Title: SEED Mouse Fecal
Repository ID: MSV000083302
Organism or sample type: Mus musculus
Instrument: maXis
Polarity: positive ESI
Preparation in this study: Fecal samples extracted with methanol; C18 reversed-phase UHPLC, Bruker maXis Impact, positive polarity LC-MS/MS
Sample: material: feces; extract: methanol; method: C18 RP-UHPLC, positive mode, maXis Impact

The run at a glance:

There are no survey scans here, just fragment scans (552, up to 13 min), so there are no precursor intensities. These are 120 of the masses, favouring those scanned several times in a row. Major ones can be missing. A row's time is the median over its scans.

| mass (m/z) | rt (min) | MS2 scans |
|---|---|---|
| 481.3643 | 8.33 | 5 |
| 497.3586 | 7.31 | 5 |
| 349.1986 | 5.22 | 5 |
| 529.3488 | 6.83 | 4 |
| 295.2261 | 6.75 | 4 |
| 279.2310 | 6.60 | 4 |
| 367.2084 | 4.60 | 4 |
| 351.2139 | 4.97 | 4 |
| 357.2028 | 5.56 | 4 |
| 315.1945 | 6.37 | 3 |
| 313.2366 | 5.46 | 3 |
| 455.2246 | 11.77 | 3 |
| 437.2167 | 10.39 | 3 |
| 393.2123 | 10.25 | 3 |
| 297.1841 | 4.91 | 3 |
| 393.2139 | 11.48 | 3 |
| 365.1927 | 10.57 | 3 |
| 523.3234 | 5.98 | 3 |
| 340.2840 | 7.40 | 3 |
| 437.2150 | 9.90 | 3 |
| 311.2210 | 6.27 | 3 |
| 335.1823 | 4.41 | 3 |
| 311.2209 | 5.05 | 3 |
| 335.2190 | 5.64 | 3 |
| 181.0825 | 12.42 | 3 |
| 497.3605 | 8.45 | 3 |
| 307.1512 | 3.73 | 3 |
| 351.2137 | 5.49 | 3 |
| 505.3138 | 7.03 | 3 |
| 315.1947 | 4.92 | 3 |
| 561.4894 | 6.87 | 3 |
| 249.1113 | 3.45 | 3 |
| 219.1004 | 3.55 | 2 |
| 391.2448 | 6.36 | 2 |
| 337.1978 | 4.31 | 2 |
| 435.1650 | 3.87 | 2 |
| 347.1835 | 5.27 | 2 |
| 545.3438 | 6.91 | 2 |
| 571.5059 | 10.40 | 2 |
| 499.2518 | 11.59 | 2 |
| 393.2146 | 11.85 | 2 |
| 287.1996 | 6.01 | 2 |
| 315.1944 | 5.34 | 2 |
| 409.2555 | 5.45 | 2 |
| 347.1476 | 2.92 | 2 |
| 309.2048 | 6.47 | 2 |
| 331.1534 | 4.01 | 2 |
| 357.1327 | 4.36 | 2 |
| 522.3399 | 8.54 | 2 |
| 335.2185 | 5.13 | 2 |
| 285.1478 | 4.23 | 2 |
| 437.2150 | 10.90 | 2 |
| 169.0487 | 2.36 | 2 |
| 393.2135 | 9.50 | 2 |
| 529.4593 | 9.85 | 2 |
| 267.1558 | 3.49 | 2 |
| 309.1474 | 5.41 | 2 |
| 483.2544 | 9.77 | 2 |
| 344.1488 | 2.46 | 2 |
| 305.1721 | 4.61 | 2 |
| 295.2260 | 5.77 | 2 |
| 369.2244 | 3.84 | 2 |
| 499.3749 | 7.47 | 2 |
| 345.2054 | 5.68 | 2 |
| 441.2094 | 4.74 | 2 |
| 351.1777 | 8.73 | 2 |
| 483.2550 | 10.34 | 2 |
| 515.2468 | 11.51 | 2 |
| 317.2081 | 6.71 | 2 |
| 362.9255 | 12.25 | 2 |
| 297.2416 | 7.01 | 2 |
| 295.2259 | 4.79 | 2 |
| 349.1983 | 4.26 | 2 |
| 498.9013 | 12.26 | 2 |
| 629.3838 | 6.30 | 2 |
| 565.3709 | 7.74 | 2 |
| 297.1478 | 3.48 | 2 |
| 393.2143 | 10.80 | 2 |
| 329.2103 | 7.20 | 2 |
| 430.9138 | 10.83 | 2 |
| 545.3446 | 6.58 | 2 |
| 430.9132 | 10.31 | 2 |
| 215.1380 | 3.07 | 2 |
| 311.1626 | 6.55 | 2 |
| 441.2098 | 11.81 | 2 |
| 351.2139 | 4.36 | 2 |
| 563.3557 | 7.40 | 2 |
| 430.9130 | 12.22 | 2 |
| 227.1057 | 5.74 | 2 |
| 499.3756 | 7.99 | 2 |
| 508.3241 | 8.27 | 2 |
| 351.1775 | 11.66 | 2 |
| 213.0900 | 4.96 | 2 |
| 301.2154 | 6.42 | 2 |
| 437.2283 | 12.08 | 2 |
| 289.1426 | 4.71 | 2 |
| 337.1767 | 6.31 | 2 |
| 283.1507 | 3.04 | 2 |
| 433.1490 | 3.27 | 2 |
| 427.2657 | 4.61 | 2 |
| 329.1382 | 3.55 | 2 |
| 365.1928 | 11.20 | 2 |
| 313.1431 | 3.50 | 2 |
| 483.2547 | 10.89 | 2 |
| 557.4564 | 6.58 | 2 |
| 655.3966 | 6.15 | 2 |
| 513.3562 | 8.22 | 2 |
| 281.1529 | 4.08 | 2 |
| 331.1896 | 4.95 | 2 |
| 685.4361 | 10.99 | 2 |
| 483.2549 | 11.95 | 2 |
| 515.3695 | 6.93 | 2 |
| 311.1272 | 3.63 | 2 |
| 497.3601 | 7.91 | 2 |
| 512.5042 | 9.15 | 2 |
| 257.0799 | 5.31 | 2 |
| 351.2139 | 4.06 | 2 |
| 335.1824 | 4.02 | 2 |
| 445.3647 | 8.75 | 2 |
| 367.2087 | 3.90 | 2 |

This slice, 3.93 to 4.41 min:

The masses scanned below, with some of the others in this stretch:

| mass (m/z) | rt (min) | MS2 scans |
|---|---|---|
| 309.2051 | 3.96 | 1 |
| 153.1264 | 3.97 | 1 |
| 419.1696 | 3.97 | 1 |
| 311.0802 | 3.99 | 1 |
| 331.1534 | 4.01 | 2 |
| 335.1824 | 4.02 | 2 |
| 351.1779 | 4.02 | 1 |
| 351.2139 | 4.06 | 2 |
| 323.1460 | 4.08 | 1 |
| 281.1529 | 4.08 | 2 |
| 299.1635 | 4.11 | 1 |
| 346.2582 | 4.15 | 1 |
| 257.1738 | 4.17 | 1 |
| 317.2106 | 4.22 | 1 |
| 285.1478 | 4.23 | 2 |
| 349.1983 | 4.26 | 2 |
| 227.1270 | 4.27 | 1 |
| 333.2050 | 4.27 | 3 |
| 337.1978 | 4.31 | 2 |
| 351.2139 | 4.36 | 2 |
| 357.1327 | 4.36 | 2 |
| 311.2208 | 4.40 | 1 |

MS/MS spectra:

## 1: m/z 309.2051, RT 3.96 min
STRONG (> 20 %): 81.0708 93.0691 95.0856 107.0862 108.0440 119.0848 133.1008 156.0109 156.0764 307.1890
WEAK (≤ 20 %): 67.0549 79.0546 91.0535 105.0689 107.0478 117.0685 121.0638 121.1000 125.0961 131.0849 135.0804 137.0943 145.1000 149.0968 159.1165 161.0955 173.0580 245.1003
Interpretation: The ion is C18H29O4+.
Peak assignments:
- 79.0546 C6H7+
- 91.0535 C7H7+
- 93.0691 C7H9+
- 95.0856 C7H11+
- 105.0689 C8H9+
- 107.0478 C7H7O+
- 117.0685 C9H9+
- 119.0848 C9H11+
- 121.0638 C8H9O+
- 125.0961 C8H13O+
- 131.0849 C10H11+
- 135.0804 C9H11O+
- 159.1165 C12H15+
- 161.0955 C11H13O+

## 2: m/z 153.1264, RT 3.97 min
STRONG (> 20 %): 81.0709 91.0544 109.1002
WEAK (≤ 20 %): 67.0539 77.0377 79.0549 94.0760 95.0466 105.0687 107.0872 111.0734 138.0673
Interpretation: The ion is C10H17O+.
Peak assignments:
- 67.0539 C5H7+
- 77.0377 C6H5+
- 91.0544 C7H7+
- 105.0687 C8H9+
- 109.1002 C8H13+
Ranked candidates for C10H16O [M+H]+:
- alpha-Campholenal, CC1=CCC(CC=O)C1(C)C, p=14%
- 2-(3-propan-2-ylcyclopent-3-en-1-yl)acetaldehyde, CC(C)C1=CCC(CC=O)C1, p=4%
- other, p=82%

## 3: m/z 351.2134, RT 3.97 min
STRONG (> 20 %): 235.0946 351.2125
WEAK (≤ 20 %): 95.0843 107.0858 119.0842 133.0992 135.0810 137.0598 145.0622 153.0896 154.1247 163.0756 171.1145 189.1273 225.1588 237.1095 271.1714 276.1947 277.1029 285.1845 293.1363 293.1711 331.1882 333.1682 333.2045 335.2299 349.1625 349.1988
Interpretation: Tentative composition C18H32NaO5+. This ion alone may not settle the call.

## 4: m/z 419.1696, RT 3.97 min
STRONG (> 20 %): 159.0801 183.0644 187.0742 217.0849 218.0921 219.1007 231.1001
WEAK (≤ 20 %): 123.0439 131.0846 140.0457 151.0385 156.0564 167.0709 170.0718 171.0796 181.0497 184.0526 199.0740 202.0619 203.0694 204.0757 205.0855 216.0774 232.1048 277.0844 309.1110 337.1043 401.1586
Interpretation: Likely formula C22H26O8 ([M+H]+, ion C22H27O8+).
Peak assignments:
- 123.0439 C7H7O2+
- 131.0846 C10H11+
- 151.0385 C8H7O3+
- 156.0564 C11H8O+•
- 159.0801 C11H11O+
- 170.0718 C12H10O+•
- 171.0796 C12H11O+
- 183.0644 C9H11O4+
- 187.0742 C12H11O2+
- 199.0740 C13H11O2+
- 202.0619 C12H10O3+•
- 203.0694 C12H11O3+
- 205.0855 C12H13O3+
- 216.0774 C13H12O3+•
- 217.0849 C13H13O3+
- 218.0921 C13H14O3+•
- 219.1007 C13H15O3+
- 231.1001 C14H15O3+
- 309.1110 C19H17O4+
- 337.1043 C20H17O5+

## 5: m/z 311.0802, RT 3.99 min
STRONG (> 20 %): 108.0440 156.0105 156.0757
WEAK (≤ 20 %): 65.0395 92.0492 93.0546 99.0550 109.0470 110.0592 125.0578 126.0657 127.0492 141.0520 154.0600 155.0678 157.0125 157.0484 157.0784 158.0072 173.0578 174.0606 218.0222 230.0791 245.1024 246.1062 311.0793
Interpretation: [M+H]+ of C12H14N4O4S, probably Sulfadimethoxine, COc1cc(NS(=O)(=O)c2ccc(N)cc2)nc(OC)n1. Likely class: Benzene and substituted derivatives.
Peak assignments:
- 92.0492 C6H6N+
- 108.0440 C6H6NO+
- 127.0492 C5H7N2O2+
- 154.0600 C6H8N3O2+
- 156.0105 C6H6NO2S+
- 156.0757 C6H10N3O2+
- 218.0222 C6H8N3O4S+
- 245.1024 C12H13N4O2+
- 311.0793 C12H15N4O4S+ precursor
Ranked candidates for C12H14N4O4S [M+H]+:
- Sulfadimethoxine, COc1cc(NS(=O)(=O)c2ccc(N)cc2)nc(OC)n1, p=79%
- sulphamoprine, COc1cc(OC)nc(NS(=O)(=O)c2ccc(N)cc2)n1, p=9%
- Sulfadoxine, COc1ncnc(NS(=O)(=O)c2ccc(N)cc2)c1OC, p=5%
- other, p=7%

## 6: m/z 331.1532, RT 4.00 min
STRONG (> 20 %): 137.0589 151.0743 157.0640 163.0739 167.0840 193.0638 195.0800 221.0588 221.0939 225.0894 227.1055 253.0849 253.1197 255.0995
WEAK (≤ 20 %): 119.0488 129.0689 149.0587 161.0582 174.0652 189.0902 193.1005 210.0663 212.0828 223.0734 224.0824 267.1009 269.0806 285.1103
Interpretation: The ion is C19H23O5+.
Peak assignments:
- 119.0488 C8H7O+
- 129.0689 C10H9+
- 137.0589 C8H9O2+
- 149.0587 C9H9O2+
- 151.0743 C9H11O2+
- 157.0640 C11H9O+
- 161.0582 C10H9O2+
- 163.0739 C10H11O2+
- 167.0840 C13H11+
- 189.0902 C12H13O2+
- 193.1005 C15H13+
- 195.0800 C14H11O+
- 210.0663 C14H10O2+•
- 212.0828 C14H12O2+•
- 221.0939 C16H13O+
- 224.0824 C15H12O2+•
- 225.0894 C15H13O2+
- 227.1055 C15H15O2+
- 253.0849 C16H13O3+
- 255.0995 C16H15O3+
- 267.1009 C17H15O3+
- 285.1103 C17H17O4+

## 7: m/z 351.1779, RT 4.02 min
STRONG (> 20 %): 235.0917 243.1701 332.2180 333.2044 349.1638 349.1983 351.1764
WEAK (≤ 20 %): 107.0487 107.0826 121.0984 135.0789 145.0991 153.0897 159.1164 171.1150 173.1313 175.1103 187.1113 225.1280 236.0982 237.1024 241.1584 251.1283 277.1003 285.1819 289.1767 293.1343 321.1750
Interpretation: Losses from the precursor: C6H12O6 to 171.1150. Small ions: 173.1313 C13H17+, 107.0487 C7H7O+.

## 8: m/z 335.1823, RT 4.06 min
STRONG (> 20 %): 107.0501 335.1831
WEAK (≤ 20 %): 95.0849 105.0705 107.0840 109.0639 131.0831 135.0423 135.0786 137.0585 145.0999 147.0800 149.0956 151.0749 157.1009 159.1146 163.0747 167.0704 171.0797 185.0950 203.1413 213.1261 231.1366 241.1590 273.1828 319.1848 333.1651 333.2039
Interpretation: Small ions: 151.0749 C9H11O2+, 149.0956 C10H13O+, 109.0639 C7H9O+, 95.0849 C7H11+.

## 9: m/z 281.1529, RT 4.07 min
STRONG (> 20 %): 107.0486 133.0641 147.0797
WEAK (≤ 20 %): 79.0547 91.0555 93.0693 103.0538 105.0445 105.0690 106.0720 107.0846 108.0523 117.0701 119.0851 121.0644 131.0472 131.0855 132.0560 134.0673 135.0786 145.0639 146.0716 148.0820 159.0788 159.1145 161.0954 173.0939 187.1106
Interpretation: The ion is C19H21O2+.
Peak assignments:
- 105.0690 C8H9+
- 107.0486 C7H7O+
- 119.0851 C9H11+
- 121.0644 C8H9O+
- 133.0641 C9H9O+
- 145.0639 C10H9O+
- 147.0797 C10H11O+
- 159.0788 C11H11O+
- 161.0954 C11H13O+
- 187.1106 C13H15O+

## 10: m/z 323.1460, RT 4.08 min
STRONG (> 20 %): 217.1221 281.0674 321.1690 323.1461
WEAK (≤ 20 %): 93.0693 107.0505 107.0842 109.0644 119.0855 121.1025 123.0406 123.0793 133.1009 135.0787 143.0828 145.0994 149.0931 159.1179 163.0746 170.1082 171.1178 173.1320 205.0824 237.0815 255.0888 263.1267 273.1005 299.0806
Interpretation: Tentative composition C15H24NaO6+. This spectrum alone may not be enough to confirm it.
Peak assignments:
- 93.0693 C7H9+
- 107.0842 C8H11+
- 109.0644 C7H9O+
- 119.0855 C9H11+
- 123.0406 C5H8NaO2+
- 123.0793 C8H11O+
- 135.0787 C9H11O+
- 149.0931 C8H14NaO+
- 163.0746 C10H11O2+
- 170.1082 C13H14+•
- 173.1320 C13H17+
- 205.0824 C10H14NaO3+
- 217.1221 C14H17O2+
- 263.1267 C15H19O4+
- 323.1461 C15H24NaO6+ precursor

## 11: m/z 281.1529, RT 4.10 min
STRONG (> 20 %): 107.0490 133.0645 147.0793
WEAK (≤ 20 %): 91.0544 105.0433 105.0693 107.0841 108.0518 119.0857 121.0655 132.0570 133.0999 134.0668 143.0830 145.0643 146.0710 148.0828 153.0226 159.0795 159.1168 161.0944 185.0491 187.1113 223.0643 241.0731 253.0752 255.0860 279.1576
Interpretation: The ion is C19H21O2+.
Peak assignments:
- 91.0544 C7H7+
- 105.0693 C8H9+
- 107.0490 C7H7O+
- 107.0841 C8H11+
- 119.0857 C9H11+
- 133.0645 C9H9O+
- 145.0643 C10H9O+
- 147.0793 C10H11O+
- 159.0795 C11H11O+
- 161.0944 C11H13O+
- 187.1113 C13H15O+

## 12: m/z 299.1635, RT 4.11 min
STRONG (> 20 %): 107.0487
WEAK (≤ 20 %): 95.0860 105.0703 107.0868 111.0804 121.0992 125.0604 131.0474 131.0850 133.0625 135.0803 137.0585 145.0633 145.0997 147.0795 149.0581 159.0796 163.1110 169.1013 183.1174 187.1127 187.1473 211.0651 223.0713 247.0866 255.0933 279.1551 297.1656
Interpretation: The ion is C19H23O3+.
Peak assignments:
- 95.0860 C7H11+
- 105.0703 C8H9+
- 107.0487 C7H7O+
- 111.0804 C7H11O+
- 131.0850 C10H11+
- 135.0803 C9H11O+
- 137.0585 C8H9O2+
- 145.0633 C10H9O+
- 147.0795 C10H11O+
- 149.0581 C9H9O2+
- 159.0796 C11H11O+
- 163.1110 C11H15O+
- 187.1473 C14H19+

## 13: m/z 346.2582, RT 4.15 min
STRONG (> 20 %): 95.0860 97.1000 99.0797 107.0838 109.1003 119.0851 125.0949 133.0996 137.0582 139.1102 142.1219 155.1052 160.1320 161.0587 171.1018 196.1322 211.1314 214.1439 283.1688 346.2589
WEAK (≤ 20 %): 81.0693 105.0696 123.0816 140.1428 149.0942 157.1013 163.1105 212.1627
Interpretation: Likely formula C18H35NO5 ([M+H]+, ion C18H36NO5+).
Peak assignments:
- 81.0693 C6H9+
- 95.0860 C7H11+
- 97.1000 C7H13+
- 99.0797 C6H11O+
- 105.0696 C8H9+
- 109.1003 C8H13+
- 119.0851 C9H11+
- 125.0949 C8H13O+
- 137.0582 C8H9O2+
- 139.1102 C9H15O+
- 140.1428 C9H18N+
- 142.1219 C8H16NO+
- 155.1052 C9H15O2+
- 157.1013 C12H13+
- 160.1320 C8H18NO2+
- 161.0587 C10H9O2+
- 163.1105 C11H15O+
- 212.1627 C12H22NO2+
- 346.2589 C18H36NO5+ precursor

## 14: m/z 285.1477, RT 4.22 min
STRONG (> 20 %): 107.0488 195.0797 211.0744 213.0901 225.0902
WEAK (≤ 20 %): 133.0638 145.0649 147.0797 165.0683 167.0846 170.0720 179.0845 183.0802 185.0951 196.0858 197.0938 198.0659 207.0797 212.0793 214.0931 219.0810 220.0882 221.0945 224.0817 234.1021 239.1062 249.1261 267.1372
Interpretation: The ion is C18H21O3+.
Peak assignments:
- 107.0488 C7H7O+
- 133.0638 C9H9O+
- 145.0649 C10H9O+
- 147.0797 C10H11O+
- 165.0683 C13H9+
- 167.0846 C13H11+
- 179.0845 C14H11+
- 183.0802 C13H11O+
- 185.0951 C13H13O+
- 195.0797 C14H11O+
- 207.0797 C15H11O+
- 211.0744 C14H11O2+
- 213.0901 C14H13O2+
- 221.0945 C16H13O+
- 225.0902 C15H13O2+
- 234.1021 C17H14O+•
- 239.1062 C16H15O2+
- 249.1261 C18H17O+
- 267.1372 C18H19O2+

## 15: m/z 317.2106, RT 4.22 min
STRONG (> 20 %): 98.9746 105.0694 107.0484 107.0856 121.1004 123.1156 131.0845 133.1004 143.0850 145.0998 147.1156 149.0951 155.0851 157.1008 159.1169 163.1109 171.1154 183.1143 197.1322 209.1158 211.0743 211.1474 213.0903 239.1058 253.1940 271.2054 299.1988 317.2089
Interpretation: The ion is C20H29O3+.
Peak assignments:
- 105.0694 C8H9+
- 107.0484 C7H7O+
- 107.0856 C8H11+
- 123.1156 C9H15+
- 131.0845 C10H11+
- 143.0850 C11H11+
- 147.1156 C11H15+
- 149.0951 C10H13O+
- 155.0851 C12H11+
- 157.1008 C12H13+
- 159.1169 C12H15+
- 163.1109 C11H15O+
- 171.1154 C13H15+
- 197.1322 C15H17+
- 209.1158 C12H17O3+
- 211.1474 C16H19+
- 253.1940 C19H25+
- 299.1988 C20H27O2+
- 317.2089 C20H29O3+ precursor

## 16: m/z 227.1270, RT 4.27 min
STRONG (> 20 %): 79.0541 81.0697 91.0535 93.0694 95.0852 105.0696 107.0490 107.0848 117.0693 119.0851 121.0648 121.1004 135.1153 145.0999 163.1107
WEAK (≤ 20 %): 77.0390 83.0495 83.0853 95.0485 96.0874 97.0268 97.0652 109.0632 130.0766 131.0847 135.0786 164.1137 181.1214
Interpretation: Likely formula C12H18O4 ([M+H]+, ion C12H19O4+).
Peak assignments:
- 77.0390 C6H5+
- 79.0541 C6H7+
- 81.0697 C6H9+
- 83.0495 C5H7O+
- 83.0853 C6H11+
- 91.0535 C7H7+
- 93.0694 C7H9+
- 95.0485 C6H7O+
- 95.0852 C7H11+
- 97.0652 C6H9O+
- 105.0696 C8H9+
- 107.0490 C7H7O+
- 107.0848 C8H11+
- 117.0693 C9H9+
- 119.0851 C9H11+
- 121.0648 C8H9O+
- 130.0766 C10H10+•
- 131.0847 C10H11+
- 135.1153 C10H15+
- 163.1107 C11H15O+
- 181.1214 C11H17O2+

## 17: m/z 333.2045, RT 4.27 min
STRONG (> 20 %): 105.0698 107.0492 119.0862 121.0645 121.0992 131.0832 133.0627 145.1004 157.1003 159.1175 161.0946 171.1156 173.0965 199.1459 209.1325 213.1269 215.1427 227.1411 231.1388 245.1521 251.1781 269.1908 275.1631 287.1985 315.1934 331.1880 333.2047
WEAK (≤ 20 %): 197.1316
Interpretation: The ion is C20H29O4+.
Peak assignments:
- 105.0698 C8H9+
- 107.0492 C7H7O+
- 121.0645 C8H9O+
- 157.1003 C12H13+
- 161.0946 C11H13O+
- 171.1156 C13H15+
- 197.1316 C15H17+
- 213.1269 C15H17O+
- 215.1427 C15H19O+
- 227.1411 C16H19O+
- 245.1521 C16H21O2+
- 251.1781 C19H23+
- 275.1631 C17H23O3+
- 287.1985 C19H27O2+
- 315.1934 C20H27O3+
- 333.2047 C20H29O4+ precursor
Ranked candidates for C20H28O4 [M+H]+:
- CC(C)(O)c1ccc2c(c1)C(O)CC1C(C)(C(=O)O)CCCC21C, p=10%
- other, p=90%

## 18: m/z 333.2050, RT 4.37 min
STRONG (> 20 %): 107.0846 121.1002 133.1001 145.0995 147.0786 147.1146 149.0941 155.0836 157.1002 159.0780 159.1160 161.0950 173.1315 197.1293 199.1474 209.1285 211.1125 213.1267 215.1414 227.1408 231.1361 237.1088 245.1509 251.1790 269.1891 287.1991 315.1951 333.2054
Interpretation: The ion is C20H29O4+.
Peak assignments:
- 107.0846 C8H11+
- 147.0786 C10H11O+
- 157.1002 C12H13+
- 159.1160 C12H15+
- 161.0950 C11H13O+
- 173.1315 C13H17+
- 199.1474 C15H19+
- 213.1267 C15H17O+
- 215.1414 C15H19O+
- 231.1361 C15H19O2+
- 269.1891 C19H25O+
- 287.1991 C19H27O2+
- 333.2054 C20H29O4+ precursor

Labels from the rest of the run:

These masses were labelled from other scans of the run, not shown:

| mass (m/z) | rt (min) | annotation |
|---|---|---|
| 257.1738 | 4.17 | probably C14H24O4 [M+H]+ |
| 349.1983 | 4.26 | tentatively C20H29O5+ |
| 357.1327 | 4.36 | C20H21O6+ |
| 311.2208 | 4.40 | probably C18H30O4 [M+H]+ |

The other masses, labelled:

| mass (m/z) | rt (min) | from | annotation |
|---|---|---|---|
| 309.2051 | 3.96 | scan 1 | C18H29O4+ |
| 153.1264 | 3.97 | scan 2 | C10H17O+ |
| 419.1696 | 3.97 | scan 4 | probably C22H26O8 [M+H]+ |
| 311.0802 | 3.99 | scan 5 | likely Sulfadimethoxine, C12H14N4O4S [M+H]+, often an added standard |
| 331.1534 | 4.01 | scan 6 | C19H23O5+ |
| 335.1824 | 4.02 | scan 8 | not assigned |
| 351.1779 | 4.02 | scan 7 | not assigned |
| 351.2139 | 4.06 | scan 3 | tentatively C18H32NaO5+ |
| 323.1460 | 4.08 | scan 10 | tentatively C15H24NaO6+ |
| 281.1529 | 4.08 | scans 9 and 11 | C19H21O2+ |
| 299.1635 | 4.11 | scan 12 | C19H23O3+ |
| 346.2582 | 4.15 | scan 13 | probably C18H35NO5 [M+H]+ |
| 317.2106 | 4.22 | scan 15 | C20H29O3+ |
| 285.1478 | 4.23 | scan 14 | C18H21O3+ |
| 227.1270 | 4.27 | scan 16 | probably C12H18O4 [M+H]+ |
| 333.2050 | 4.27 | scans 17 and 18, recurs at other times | C20H29O4+ (perhaps background, or a peak's tail) |
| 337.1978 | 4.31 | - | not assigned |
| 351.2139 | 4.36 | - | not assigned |